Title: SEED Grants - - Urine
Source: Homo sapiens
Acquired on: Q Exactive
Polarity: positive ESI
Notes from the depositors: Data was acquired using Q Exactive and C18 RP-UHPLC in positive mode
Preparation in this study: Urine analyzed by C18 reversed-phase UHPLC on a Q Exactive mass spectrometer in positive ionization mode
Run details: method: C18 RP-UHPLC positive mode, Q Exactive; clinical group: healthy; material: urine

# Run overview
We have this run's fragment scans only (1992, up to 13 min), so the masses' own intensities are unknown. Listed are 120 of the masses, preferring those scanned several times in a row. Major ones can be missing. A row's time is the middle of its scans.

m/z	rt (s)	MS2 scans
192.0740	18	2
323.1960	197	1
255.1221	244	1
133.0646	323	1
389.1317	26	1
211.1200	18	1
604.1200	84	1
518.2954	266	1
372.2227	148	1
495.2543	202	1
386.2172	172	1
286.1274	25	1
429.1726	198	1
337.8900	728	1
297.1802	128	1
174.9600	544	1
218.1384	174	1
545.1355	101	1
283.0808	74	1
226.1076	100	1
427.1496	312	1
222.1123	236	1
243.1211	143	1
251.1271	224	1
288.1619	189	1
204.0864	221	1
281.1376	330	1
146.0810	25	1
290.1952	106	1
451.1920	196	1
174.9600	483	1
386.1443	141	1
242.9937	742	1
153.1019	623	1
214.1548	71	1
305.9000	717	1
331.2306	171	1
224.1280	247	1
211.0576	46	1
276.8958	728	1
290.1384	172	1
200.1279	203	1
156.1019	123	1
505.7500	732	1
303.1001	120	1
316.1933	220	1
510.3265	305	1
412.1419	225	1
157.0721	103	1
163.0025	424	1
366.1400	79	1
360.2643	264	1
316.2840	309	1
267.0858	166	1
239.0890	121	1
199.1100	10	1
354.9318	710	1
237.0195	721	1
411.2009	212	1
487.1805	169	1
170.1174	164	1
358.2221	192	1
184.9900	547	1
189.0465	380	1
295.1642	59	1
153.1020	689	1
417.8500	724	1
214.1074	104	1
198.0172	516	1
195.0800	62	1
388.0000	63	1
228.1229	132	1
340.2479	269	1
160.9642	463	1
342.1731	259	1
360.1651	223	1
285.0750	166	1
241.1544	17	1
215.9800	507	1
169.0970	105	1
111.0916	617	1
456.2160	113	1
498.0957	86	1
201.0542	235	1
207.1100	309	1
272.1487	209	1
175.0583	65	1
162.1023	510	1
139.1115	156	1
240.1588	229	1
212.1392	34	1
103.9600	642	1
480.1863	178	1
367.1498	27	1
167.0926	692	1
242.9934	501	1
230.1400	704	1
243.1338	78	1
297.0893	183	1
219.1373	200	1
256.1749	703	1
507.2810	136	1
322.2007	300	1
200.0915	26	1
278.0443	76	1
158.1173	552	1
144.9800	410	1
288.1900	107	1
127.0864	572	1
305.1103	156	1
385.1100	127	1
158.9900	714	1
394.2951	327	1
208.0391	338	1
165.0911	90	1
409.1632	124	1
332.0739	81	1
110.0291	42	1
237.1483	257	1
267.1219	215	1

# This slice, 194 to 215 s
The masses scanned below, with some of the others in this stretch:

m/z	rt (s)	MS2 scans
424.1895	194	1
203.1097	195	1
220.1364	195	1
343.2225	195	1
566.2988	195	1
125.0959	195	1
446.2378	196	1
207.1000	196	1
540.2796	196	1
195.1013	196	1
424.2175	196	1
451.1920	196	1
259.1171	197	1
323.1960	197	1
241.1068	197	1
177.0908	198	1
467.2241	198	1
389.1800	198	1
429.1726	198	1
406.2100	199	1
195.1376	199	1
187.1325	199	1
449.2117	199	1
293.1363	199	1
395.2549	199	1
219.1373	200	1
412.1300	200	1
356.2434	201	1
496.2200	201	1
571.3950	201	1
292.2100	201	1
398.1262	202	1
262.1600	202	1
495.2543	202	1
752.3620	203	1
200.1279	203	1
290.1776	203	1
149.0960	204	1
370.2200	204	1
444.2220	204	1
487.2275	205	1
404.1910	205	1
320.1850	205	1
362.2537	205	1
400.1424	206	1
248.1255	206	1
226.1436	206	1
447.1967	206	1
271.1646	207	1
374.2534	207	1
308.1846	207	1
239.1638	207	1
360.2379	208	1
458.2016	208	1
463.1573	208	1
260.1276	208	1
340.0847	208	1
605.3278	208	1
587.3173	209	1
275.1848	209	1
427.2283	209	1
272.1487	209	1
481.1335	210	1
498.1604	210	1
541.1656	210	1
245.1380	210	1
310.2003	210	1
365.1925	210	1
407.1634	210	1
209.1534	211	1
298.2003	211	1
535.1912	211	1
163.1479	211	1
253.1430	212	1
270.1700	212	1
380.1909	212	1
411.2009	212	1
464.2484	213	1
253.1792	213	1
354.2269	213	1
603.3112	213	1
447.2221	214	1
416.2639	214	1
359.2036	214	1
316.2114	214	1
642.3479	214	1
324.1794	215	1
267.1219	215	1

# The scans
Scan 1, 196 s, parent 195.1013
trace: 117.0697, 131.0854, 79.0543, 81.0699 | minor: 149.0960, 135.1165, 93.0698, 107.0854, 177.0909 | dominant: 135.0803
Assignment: Composition C11H15O3+; not identified further. May be an in-source fragment.
Peak formulas, by exact mass: 177.0909: C11H13O2+ (H2O lost); 149.0960: C10H13O+ (CH2O2 lost); 135.0803: C9H11O+ (C2H4O2 lost); 131.0854: C10H11+ (CH2O2 + H2O lost); 117.0697: C9H9+ (C2H6O3 lost); 107.0854: C8H11+ (C3H4O3 lost); 93.0698: C7H9+; 81.0699: C6H9+; 79.0543: C6H7+

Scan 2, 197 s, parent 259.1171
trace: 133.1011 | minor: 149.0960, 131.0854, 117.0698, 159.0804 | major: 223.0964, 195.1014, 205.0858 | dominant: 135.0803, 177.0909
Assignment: Ion C12H19O6+, likely [M+H]+ of C12H18O6; structure open.
Peak formulas, by exact mass: 223.0964: C12H15O4+ (2 H2O lost); 205.0858: C12H13O3+ (3 H2O lost); 195.1014: C11H15O3+ (CH2O2 + H2O lost); 177.0909: C11H13O2+; 159.0804: C11H11O+; 149.0960: C10H13O+; 135.0803: C9H11O+; 133.1011: C10H13+; 131.0854: C10H11+; 117.0698: C9H9+

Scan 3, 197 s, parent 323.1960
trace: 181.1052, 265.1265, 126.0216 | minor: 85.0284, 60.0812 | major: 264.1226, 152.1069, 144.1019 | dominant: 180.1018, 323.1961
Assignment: Composition C17H27N2O4+; not identified further.
Peak formulas, by exact mass: 323.1961: precursor; 264.1226: C14H18NO4+ (C3H9N lost); 180.1018: C10H14NO2+; 152.1069: C9H14NO+; 144.1019: C7H14NO2+; 85.0284: C4H5O2+; 60.0812: C3H10N+

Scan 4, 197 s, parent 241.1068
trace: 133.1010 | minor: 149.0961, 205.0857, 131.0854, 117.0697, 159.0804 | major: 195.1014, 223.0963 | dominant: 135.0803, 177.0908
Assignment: Comes out with scan 2, and together they fit one molecule, C12H18O6, as [M+H]+ there and [M+H-H2O]+ here. That would make the ion C12H17O5+.
Peak formulas, by exact mass: 223.0963: C12H15O4+ (H2O lost); 205.0857: C12H13O3+ (2 H2O lost); 195.1014: C11H15O3+ (CH2O2 lost); 177.0908: C11H13O2+ (CH2O2 + H2O lost); 159.0804: C11H11O+; 149.0961: C10H13O+ (C2H4O4 lost); 135.0803: C9H11O+; 133.1010: C10H13+; 131.0854: C10H11+; 117.0697: C9H9+

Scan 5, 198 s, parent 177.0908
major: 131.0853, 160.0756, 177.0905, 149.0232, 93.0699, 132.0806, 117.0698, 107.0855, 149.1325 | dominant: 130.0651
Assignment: Composition C11H13O2+; not identified further.
Peak formulas, by exact mass: 177.0905: precursor; 131.0853: C10H11+ (CH2O2 lost); 117.0698: C9H9+ (C2H4O2 lost); 107.0855: C8H11+ (C3H2O2 lost); 93.0699: C7H9+ (C4H4O2 lost)

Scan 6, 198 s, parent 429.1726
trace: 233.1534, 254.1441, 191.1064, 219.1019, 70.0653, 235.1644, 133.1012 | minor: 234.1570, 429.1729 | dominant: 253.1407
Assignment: Ion C18H30NaO10+, likely [M+Na]+ of C18H30O10; structure open.
Peak formulas, by exact mass: 429.1729: precursor; 253.1407: C12H22NaO4+; 233.1534: C15H21O2+; 191.1064: C12H15O2+

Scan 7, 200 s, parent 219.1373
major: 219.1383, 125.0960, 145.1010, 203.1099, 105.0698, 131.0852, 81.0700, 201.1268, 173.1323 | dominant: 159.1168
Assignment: Composition C14H19O2+; not identified further.
Peak formulas, by exact mass: 219.1383: precursor; 201.1268: C14H17O+ (H2O lost); 173.1323: C13H17+ (CH2O2 lost); 159.1168: C12H15+ (C2H4O2 lost); 145.1010: C11H13+ (C3H6O2 lost); 131.0852: C10H11+ (C4H8O2 lost); 125.0960: C8H13O+ (C6H6O lost); 105.0698: C8H9+; 81.0700: C6H9+

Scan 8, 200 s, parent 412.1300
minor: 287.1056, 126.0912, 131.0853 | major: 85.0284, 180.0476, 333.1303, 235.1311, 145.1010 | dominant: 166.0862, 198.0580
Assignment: Small ions: 145.1010 C11H13+, 131.0853 C10H11+, 126.0912 C7H12NO+, 85.0284 C4H5O2+.

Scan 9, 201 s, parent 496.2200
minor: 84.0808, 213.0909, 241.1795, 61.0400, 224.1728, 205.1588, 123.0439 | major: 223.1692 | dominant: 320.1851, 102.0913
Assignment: Small ions: 123.0439 C7H7O2+, 102.0913 C5H12NO+, 84.0808 C5H10N+. Often a marker: 84.0808 (lysine or pipecolate immonium); isomers are possible.

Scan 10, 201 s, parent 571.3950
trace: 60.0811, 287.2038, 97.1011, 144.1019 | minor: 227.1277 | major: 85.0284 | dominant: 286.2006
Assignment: Composition C30H55N2O8+; not identified further. Class: Fatty Acyls.
Peak formulas, by exact mass: 286.2006: C15H28NO4+; 227.1277: C12H19O4+; 85.0284: C4H5O2+; 60.0811: C3H10N+

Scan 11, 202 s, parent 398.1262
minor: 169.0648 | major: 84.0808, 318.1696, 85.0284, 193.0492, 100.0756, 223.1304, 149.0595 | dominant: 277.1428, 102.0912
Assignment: Tentative composition C18H24NO7S+. This scan alone may not settle the call.
Peak formulas, by exact mass: 318.1696: C18H24NO4+ (SO3 lost); 277.1428: C16H21O4+; 193.0492: C10H9O4+; 169.0648: C12H9O+; 149.0595: C9H9O2+; 102.0912: C5H12NO+; 100.0756: C5H10NO+; 85.0284: C4H5O2+; 84.0808: C5H10N+

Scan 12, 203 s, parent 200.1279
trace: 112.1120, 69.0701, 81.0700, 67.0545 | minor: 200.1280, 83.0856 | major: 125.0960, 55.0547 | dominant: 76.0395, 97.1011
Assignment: Composition C10H18NO3+; not identified further.
Peak formulas, by exact mass: 200.1280: precursor; 125.0960: C8H13O+ (C2H5NO2 lost); 112.1120: C7H14N+ (C3H4O3 lost); 97.1011: C7H13+; 83.0856: C6H11+; 81.0700: C6H9+; 76.0395: C2H6NO2+; 69.0701: C5H9+; 67.0545: C5H7+; 55.0547: C4H7+

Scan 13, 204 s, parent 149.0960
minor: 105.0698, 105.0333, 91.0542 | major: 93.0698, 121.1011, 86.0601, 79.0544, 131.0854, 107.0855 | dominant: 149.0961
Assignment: Composition C10H13O+; not identified further.
Peak formulas, by exact mass: 149.0961: precursor; 131.0854: C10H11+ (H2O lost); 121.1011: C9H13+ (CO lost); 107.0855: C8H11+ (C2H2O lost); 105.0698: C8H9+ (C2H4O lost); 105.0333: C7H5O+ (C3H8 lost); 93.0698: C7H9+ (C3H4O lost); 91.0542: C7H7+ (C3H6O lost); 79.0544: C6H7+ (C4H6O lost)

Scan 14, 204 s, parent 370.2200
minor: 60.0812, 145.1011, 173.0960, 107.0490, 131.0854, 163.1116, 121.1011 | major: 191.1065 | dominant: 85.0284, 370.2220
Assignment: CAR 12:3;O2, C19H31NO6, [M+H]+; acylcarnitine by its class-specific fragments.
Peak formulas, by exact mass: 370.2220: precursor; 191.1065: C12H15O2+; 173.0960: C12H13O+; 163.1116: C11H15O+; 145.1011: C11H13+; 131.0854: C10H11+; 121.1011: C9H13+; 107.0490: C7H7O+; 85.0284: C4H5O2+; 60.0812: C3H10N+

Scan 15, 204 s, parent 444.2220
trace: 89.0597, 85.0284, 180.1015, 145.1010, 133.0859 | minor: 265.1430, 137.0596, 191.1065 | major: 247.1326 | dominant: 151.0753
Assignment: Ion C21H34NO9+, likely [M+NH4]+ of C21H30O9; structure open.
Candidates for C21H30O9 [M+NH4]+, with the chance of each: gamma-CEHC Glc, Cc1c(OC2OC(CO)C(O)C(O)C2O)cc2c(c1C)OC(C)(CCC(=O)O)CC2, p=0.37; other, p=0.63
Peak formulas, by exact mass: 265.1430: C15H21O4+; 247.1326: C15H19O3+; 191.1065: C12H15O2+; 180.1015: C10H14NO2+; 151.0753: C9H11O2+; 145.1010: C11H13+; 137.0596: C8H9O2+; 133.0859: C6H13O3+; 89.0597: C4H9O2+; 85.0284: C4H5O2+

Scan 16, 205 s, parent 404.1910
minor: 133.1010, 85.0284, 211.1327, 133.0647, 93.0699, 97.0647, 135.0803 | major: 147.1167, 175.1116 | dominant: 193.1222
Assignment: Ion C18H30NO9+, likely [M+NH4]+ of C18H26O9; structure open.
Peak formulas, by exact mass: 211.1327: C12H19O3+; 193.1222: C12H17O2+; 175.1116: C12H15O+; 147.1167: C11H15+; 135.0803: C9H11O+; 133.1010: C10H13+; 133.0647: C9H9O+; 97.0647: C6H9O+; 93.0699: C7H9+; 85.0284: C4H5O2+

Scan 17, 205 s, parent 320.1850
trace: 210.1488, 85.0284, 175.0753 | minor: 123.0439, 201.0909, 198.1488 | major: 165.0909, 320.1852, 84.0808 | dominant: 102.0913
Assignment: Composition C18H26NO4+; not identified further.
Peak formulas, by exact mass: 320.1852: precursor; 210.1488: C12H20NO2+; 201.0909: C13H13O2+; 198.1488: C11H20NO2+; 175.0753: C11H11O2+; 165.0909: C10H13O2+; 123.0439: C7H7O2+; 102.0913: C5H12NO+; 85.0284: C4H5O2+; 84.0808: C5H10N+

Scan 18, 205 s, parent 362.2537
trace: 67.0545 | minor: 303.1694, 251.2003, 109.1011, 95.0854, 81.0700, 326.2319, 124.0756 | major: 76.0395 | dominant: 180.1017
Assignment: Ion C18H36NO6+, likely [M+H]+ of C18H35NO6; structure open.
Candidates for C18H35NO6 [M+H]+, with the chance of each: O=C(O)CNC(=O)CCCCCCCC(O)C(O)CCCCCCO (in silico), p=0.15; other, p=0.85
Peak formulas, by exact mass: 326.2319: C18H32NO4+ (2 H2O lost); 251.2003: C16H27O2+; 180.1017: C10H14NO2+; 124.0756: C7H10NO+; 109.1011: C8H13+; 95.0854: C7H11+; 81.0700: C6H9+; 76.0395: C2H6NO2+; 67.0545: C5H7+

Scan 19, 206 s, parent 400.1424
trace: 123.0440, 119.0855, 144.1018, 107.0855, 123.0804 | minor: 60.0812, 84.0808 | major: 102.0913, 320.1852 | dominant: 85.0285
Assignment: Candidate ion formulas, none certain: C18H26NO7S+ 0.80. Assuming C18H26NO7S+: fragments: 320.1852 C18H26NO4+, 144.1018 C7H14NO2+, 123.0804 C8H11O+, 123.0440 C7H7O2+, 119.0855 C9H11+, 107.0855 C8H11+, 102.0913 C5H12NO+, 85.0285 C4H5O2+, 84.0808 C5H10N+, 60.0812 C3H10N+. Losses from the precursor: SO3 to 320.1852.

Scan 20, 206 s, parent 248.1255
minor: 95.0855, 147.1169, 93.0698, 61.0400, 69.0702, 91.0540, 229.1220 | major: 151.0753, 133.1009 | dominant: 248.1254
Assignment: Composition C12H19NNaO3+; not identified further. This ion alone may not settle the call.
Peak formulas, by exact mass: 248.1254: precursor; 151.0753: C9H11O2+ (C3H8NNaO lost); 147.1169: C11H15+; 133.1009: C10H13+; 95.0855: C7H11+; 93.0698: C7H9+; 91.0540: C7H7+; 69.0702: C5H9+

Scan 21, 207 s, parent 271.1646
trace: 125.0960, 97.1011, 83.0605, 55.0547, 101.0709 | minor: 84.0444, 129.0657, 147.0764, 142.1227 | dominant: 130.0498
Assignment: Ion C13H23N2O4+, likely [M+H]+ of C13H22N2O4; structure open. Class: Carboxylic acids and derivatives.
Peak formulas, by exact mass: 147.0764: C5H11N2O3+; 142.1227: C8H16NO+; 130.0498: C5H8NO3+; 129.0657: C5H9N2O2+; 125.0960: C8H13O+; 101.0709: C4H9N2O+; 97.1011: C7H13+; 84.0444: C4H6NO+; 83.0605: C4H7N2+; 55.0547: C4H7+

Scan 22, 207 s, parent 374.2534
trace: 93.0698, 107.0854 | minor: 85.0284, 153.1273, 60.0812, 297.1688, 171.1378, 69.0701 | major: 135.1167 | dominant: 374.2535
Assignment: acylcarnitine; CAR 12:1;O2; C19H35NO6; [M+H]+.
Peak formulas, by exact mass: 374.2535: precursor; 297.1688: C16H25O5+; 171.1378: C10H19O2+; 153.1273: C10H17O+; 135.1167: C10H15+; 107.0854: C8H11+; 93.0698: C7H9+; 85.0284: C4H5O2+; 69.0701: C5H9+; 60.0812: C3H10N+

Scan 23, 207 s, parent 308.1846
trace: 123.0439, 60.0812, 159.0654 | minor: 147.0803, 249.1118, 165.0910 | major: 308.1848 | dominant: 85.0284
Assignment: Composition C17H26NO4+; not identified further.
Peak formulas, by exact mass: 308.1848: precursor; 249.1118: C14H17O4+ (C3H9N lost); 165.0910: C10H13O2+; 147.0803: C10H11O+; 123.0439: C7H7O2+; 85.0284: C4H5O2+

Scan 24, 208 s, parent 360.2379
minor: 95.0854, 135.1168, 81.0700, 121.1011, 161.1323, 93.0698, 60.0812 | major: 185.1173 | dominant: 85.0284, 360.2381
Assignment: acylcarnitine; CAR 11:1;O2; C18H33NO6; [M+H]+.
Peak formulas, by exact mass: 360.2381: precursor; 185.1173: C10H17O3+; 161.1323: C12H17+; 135.1168: C10H15+; 121.1011: C9H13+; 95.0854: C7H11+; 93.0698: C7H9+; 85.0284: C4H5O2+; 81.0700: C6H9+; 60.0812: C3H10N+

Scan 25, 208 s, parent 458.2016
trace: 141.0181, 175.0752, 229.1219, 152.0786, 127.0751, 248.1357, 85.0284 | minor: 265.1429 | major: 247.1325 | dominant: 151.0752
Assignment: Ion C21H32NO10+, likely [M+NH4]+ of C21H28O10; structure open. Class: Organooxygen compounds.
Candidates for C21H28O10 [M+NH4]+, with the chance of each: gamma-CEHC glucuronide, Cc1c(OC2OC(C(=O)O)C(O)C(O)C2O)cc2c(c1C)OC(C)(CCC(=O)O)CC2, p=0.45; other, p=0.55
Peak formulas, by exact mass: 265.1429: C15H21O4+; 247.1325: C15H19O3+; 151.0752: C9H11O2+; 141.0181: C6H5O4+

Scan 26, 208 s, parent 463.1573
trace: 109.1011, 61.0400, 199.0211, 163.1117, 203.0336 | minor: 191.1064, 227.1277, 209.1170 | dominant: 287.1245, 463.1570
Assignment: Comes out with scan 25, and the two masses fit one molecule, C21H28O10, as [M+NH4]+ there and [M+Na]+ here. That would make the ion C21H28NaO10+.
Peak formulas, by exact mass: 463.1570: precursor; 287.1245: C15H20NaO4+; 227.1277: C12H19O4+; 209.1170: C12H17O3+; 203.0336: C11H7O4+; 199.0211: C6H8NaO6+; 191.1064: C12H15O2+; 163.1117: C11H15O+; 109.1011: C8H13+

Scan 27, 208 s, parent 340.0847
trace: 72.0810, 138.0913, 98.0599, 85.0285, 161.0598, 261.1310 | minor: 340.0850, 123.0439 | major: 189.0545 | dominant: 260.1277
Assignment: Ion C15H18NO6S+, likely [M+H]+ of C15H17NO6S; structure open. Class: Organic sulfuric acids and derivatives.
Candidates for C15H17NO6S [M+H]+, with the chance of each: O=C(C=CC=Cc1ccc(OS(=O)(=O)O)c(O)c1)N1CCCC1 (in silico), p=0.05; O=C(C=CC=Cc1ccc(O)c(OS(=O)(=O)O)c1)N1CCCC1 (in silico), p=0.05; other, p=0.90
Peak formulas, by exact mass: 340.0850: precursor; 260.1277: C15H18NO3+ (SO3 lost); 189.0545: C11H9O3+; 161.0598: C10H9O2+; 138.0913: C8H12NO+; 123.0439: C7H7O2+; 98.0599: C5H8NO+; 85.0285: C4H5O2+; 72.0810: C4H10N+

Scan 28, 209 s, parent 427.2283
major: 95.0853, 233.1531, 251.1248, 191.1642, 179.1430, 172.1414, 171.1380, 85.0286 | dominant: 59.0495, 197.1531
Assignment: Small ions: 171.1380 C10H19O2+, 95.0853 C7H11+, 85.0286 C4H5O2+, 59.0495 C3H7O+.

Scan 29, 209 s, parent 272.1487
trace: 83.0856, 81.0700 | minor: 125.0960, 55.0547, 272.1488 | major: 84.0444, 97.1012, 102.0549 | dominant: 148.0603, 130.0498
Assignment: Level 3: related to the [M+H-H2O]+ ion of 3-hydroxylauroyl glutamic acid, CCCCCCCCCC(O)CC(=O)NC(CCC(=O)O)C(=O)O, with -C4H8 (-56.0626 Da). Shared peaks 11, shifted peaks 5. That gives C13H22NO5+.
Peak formulas, by exact mass: 272.1488: precursor; 148.0603: C5H10NO4+; 130.0498: C5H8NO3+; 125.0960: C8H13O+; 102.0549: C4H8NO2+; 97.1012: C7H13+; 84.0444: C4H6NO+; 83.0856: C6H11+; 81.0700: C6H9+; 55.0547: C4H7+

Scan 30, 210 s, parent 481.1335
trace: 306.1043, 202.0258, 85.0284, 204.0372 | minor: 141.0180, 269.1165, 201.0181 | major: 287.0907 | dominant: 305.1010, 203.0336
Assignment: Ion C22H25O12+, likely [M+H]+ of C22H24O12; structure open. Class: Coumarins and derivatives.
Peak formulas, by exact mass: 305.1010: C16H17O6+; 287.0907: C16H15O5+; 269.1165: C17H17O3+; 203.0336: C11H7O4+; 141.0180: C6H5O4+; 85.0284: C4H5O2+

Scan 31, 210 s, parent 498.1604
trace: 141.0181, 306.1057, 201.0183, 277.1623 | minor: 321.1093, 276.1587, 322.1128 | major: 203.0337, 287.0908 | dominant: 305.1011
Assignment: Comes out with scan 30, and together they fit one molecule, C22H24O12, as [M+H]+ there and [M+NH4]+ here. The ion is then C22H28NO12+.
Candidates for C22H24O12 [M+NH4]+, with the chance of each: CC(C)(OC1OC(C(=O)O)C(O)C(O)C1O)C(O)COc1c2ccoc2cc2oc(=O)ccc12 (in silico), p=0.07; CC(C)(O)C(COc1c2ccoc2cc2oc(=O)ccc12)OC1OC(C(=O)O)C(O)C(O)C1O (in silico), p=0.04; other, p=0.89
Peak formulas, by exact mass: 305.1011: C16H17O6+; 287.0908: C16H15O5+; 276.1587: C16H22NO3+; 203.0337: C11H7O4+; 141.0181: C6H5O4+

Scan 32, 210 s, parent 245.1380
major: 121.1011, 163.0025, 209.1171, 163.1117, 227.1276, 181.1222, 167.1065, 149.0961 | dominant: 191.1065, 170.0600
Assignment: Ion C12H21O5+, likely [M+H]+ of C12H20O5; structure open.
Candidates for C12H20O5 [M+H]+, with the chance of each: 4-Oxododecanedioic acid, O=C(O)CCCCCCCC(=O)CCC(=O)O, p=0.12; other, p=0.88
Peak formulas, by exact mass: 227.1276: C12H19O4+ (H2O lost); 209.1171: C12H17O3+ (2 H2O lost); 191.1065: C12H15O2+ (3 H2O lost); 181.1222: C11H17O2+ (CH2O2 + H2O lost); 167.1065: C10H15O2+ (C2H6O3 lost); 163.1117: C11H15O+; 149.0961: C10H13O+; 121.1011: C9H13+

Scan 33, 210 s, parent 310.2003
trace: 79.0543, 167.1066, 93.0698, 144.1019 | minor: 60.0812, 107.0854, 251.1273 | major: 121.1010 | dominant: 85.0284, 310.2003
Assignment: Level 3: CAR 10:3 | C17H27NO4 | [M+H]+.
Peak formulas, by exact mass: 310.2003: precursor; 251.1273: C14H19O4+ (C3H9N lost); 167.1066: C10H15O2+; 121.1010: C9H13+; 107.0854: C8H11+; 93.0698: C7H9+; 85.0284: C4H5O2+; 79.0543: C6H7+; 60.0812: C3H10N+

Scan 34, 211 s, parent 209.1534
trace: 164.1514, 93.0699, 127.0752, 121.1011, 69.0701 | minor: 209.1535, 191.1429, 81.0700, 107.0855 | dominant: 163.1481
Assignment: Composition C13H21O2+; not identified further.
Peak formulas, by exact mass: 209.1535: precursor; 191.1429: C13H19O+ (H2O lost); 163.1481: C12H19+ (CH2O2 lost); 127.0752: C7H11O2+ (C6H10 lost); 121.1011: C9H13+ (C4H8O2 lost); 107.0855: C8H11+; 93.0699: C7H9+; 81.0700: C6H9+

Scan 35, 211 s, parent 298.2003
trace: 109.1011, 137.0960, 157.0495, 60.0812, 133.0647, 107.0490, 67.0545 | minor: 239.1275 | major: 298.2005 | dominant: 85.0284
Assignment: Lipid: CAR 9:2 (C16H27NO4, [M+H]+).
Peak formulas, by exact mass: 298.2005: precursor; 239.1275: C13H19O4+ (C3H9N lost); 157.0495: C7H9O4+; 137.0960: C9H13O+; 133.0647: C9H9O+; 109.1011: C8H13+; 107.0490: C7H7O+; 85.0284: C4H5O2+; 60.0812: C3H10N+

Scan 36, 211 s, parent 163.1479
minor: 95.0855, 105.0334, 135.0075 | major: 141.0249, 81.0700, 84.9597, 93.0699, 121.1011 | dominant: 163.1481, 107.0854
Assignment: Composition C12H19+; not identified further.

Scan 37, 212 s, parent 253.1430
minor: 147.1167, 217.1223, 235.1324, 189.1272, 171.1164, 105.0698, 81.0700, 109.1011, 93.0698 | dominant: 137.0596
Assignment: Composition C14H21O4+; not identified further.
Peak formulas, by exact mass: 235.1324: C14H19O3+ (H2O lost); 217.1223: C14H17O2+ (2 H2O lost); 189.1272: C13H17O+ (CH2O2 + H2O lost); 171.1164: C13H15+; 147.1167: C11H15+; 137.0596: C8H9O2+; 109.1011: C8H13+; 105.0698: C8H9+; 93.0698: C7H9+; 81.0700: C6H9+

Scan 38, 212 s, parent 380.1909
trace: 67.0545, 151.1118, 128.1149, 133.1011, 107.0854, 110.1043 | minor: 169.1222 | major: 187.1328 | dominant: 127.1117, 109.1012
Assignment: Ion C16H30NO9+, likely [M+NH4]+ of C16H26O9; structure open.
Peak formulas, by exact mass: 187.1328: C10H19O3+; 169.1222: C10H17O2+; 151.1118: C10H15O+; 133.1011: C10H13+; 127.1117: C8H15O+; 109.1012: C8H13+; 67.0545: C5H7+

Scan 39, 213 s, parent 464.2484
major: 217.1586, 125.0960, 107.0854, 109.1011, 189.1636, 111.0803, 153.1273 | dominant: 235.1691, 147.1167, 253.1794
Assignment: Ion C21H38NO10+, likely [M+NH4]+ of C21H34O10; structure open.
Peak formulas, by exact mass: 253.1794: C15H25O3+; 235.1691: C15H23O2+; 217.1586: C15H21O+; 189.1636: C14H21+; 153.1273: C10H17O+; 147.1167: C11H15+; 125.0960: C8H13O+; 111.0803: C7H11O+; 109.1011: C8H13+; 107.0854: C8H11+

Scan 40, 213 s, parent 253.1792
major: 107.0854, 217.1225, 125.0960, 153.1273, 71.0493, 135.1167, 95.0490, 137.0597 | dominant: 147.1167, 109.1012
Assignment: Composition C15H25O3+; not identified further.
Peak formulas, by exact mass: 153.1273: C10H17O+; 147.1167: C11H15+; 137.0597: C8H9O2+; 135.1167: C10H15+; 125.0960: C8H13O+; 109.1012: C8H13+; 107.0854: C8H11+; 95.0490: C6H7O+; 71.0493: C4H7O+

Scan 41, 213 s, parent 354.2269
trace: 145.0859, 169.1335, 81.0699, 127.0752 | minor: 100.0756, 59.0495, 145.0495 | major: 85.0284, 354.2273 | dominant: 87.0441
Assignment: Lipid: CAR 12:3;O (C19H31NO5, [M+H]+).
Peak formulas, by exact mass: 354.2273: precursor; 145.0859: C7H13O3+; 145.0495: C6H9O4+; 127.0752: C7H11O2+; 100.0756: C5H10NO+; 87.0441: C4H7O2+; 85.0284: C4H5O2+; 81.0699: C6H9+; 59.0495: C3H7O+

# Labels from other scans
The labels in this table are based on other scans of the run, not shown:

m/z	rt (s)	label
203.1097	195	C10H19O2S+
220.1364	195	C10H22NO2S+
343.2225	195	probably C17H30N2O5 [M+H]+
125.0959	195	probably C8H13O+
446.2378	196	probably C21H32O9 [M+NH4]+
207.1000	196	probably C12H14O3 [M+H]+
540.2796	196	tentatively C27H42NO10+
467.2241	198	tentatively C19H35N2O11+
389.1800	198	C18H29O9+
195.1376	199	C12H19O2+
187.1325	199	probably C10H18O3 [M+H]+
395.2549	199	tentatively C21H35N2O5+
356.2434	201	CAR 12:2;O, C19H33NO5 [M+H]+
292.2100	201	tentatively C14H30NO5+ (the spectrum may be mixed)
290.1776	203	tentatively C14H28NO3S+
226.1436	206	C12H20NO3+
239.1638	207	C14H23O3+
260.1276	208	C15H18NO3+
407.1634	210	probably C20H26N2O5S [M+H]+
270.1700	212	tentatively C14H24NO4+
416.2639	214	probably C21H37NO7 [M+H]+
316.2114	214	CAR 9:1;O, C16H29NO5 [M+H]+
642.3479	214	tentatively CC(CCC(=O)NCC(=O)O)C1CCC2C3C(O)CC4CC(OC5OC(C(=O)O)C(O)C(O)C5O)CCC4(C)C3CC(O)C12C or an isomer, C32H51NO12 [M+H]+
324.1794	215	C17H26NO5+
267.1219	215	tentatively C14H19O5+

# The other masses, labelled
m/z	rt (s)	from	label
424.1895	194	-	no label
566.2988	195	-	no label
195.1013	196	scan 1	C11H15O3+
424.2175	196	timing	probably [M+NH4]+ of the molecule that gives 429.1726 (C18H30O10)
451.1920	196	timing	probably [M+Na]+ of the molecule that gives 446.2378 (C21H32O9)
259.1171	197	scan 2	probably C12H18O6 [M+H]+
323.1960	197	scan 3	C17H27N2O4+
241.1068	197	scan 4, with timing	probably [M+H-H2O]+ of the molecule that gives 259.1171 (C12H18O6)
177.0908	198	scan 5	C11H13O2+
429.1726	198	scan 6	probably C18H30O10 [M+Na]+
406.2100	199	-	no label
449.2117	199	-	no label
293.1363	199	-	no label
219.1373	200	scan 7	C14H19O2+
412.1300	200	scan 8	no label
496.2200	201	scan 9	no label
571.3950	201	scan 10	C30H55N2O8+
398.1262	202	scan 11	tentatively C18H24NO7S+
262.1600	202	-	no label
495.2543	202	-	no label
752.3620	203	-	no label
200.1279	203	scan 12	C10H18NO3+
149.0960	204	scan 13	C10H13O+
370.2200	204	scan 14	CAR 12:3;O2, C19H31NO6 [M+H]+
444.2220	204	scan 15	probably C21H30O9 [M+NH4]+
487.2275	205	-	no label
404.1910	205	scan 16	probably C18H26O9 [M+NH4]+
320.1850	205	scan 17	C18H26NO4+
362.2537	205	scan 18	probably C18H35NO6 [M+H]+
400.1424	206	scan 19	no label
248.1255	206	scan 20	probably C12H19NNaO3+
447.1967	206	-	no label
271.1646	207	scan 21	probably C13H22N2O4 [M+H]+
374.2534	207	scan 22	CAR 12:1;O2, C19H35NO6 [M+H]+
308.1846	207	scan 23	C17H26NO4+
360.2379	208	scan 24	CAR 11:1;O2, C18H33NO6 [M+H]+
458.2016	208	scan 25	probably C21H28O10 [M+NH4]+
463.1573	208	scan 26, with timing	probably [M+Na]+ of the molecule that gives 458.2016 (C21H28O10)
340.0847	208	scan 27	probably C15H17NO6S [M+H]+
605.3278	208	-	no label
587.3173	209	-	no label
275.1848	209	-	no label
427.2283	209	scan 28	no label
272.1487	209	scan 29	C13H22NO5+
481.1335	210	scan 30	probably C22H24O12 [M+H]+
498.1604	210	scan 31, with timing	probably [M+NH4]+ of the molecule that gives 481.1335 (C22H24O12)
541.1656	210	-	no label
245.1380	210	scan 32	probably C12H20O5 [M+H]+
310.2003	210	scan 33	CAR 10:3, C17H27NO4 [M+H]+
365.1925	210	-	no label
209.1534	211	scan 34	C13H21O2+
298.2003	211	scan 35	CAR 9:2, C16H27NO4 [M+H]+
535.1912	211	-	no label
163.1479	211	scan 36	probably C12H19+
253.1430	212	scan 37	C14H21O4+
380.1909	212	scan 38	probably C16H26O9 [M+NH4]+
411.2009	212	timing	probably [M+H-2H2O]+ of the molecule that gives 464.2484 (C21H34O10)
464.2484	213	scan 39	probably C21H34O10 [M+NH4]+
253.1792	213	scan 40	C15H25O3+
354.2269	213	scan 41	CAR 12:3;O, C19H31NO5 [M+H]+
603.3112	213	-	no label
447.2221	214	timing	probably [M+H]+ of the molecule that gives 464.2484 (C21H34O10)
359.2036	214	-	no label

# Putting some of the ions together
- At 196 s, 2 masses probably come from one molecule, C21H32O9: 446.2378 [M+NH4]+ and 451.1920 [M+Na]+.
- At 197 s, 2 masses probably come from one molecule, C12H18O6: 259.1171 [M+H]+ and 241.1068 [M+H-H2O]+.
- At 198 s, 2 masses probably come from one molecule, C18H30O10: 429.1726 [M+Na]+ and 424.2175 [M+NH4]+.
- At 208 s, 2 masses probably come from one molecule, C21H28O10: 458.2016 [M+NH4]+ and 463.1573 [M+Na]+.
- At 210 s, 2 masses probably come from one molecule, C22H24O12: 481.1335 [M+H]+ and 498.1604 [M+NH4]+.
- At 213 s, 3 masses probably come from one molecule, C21H34O10: 464.2484 [M+NH4]+, 447.2221 [M+H]+ and 411.2009 [M+H-2H2O]+.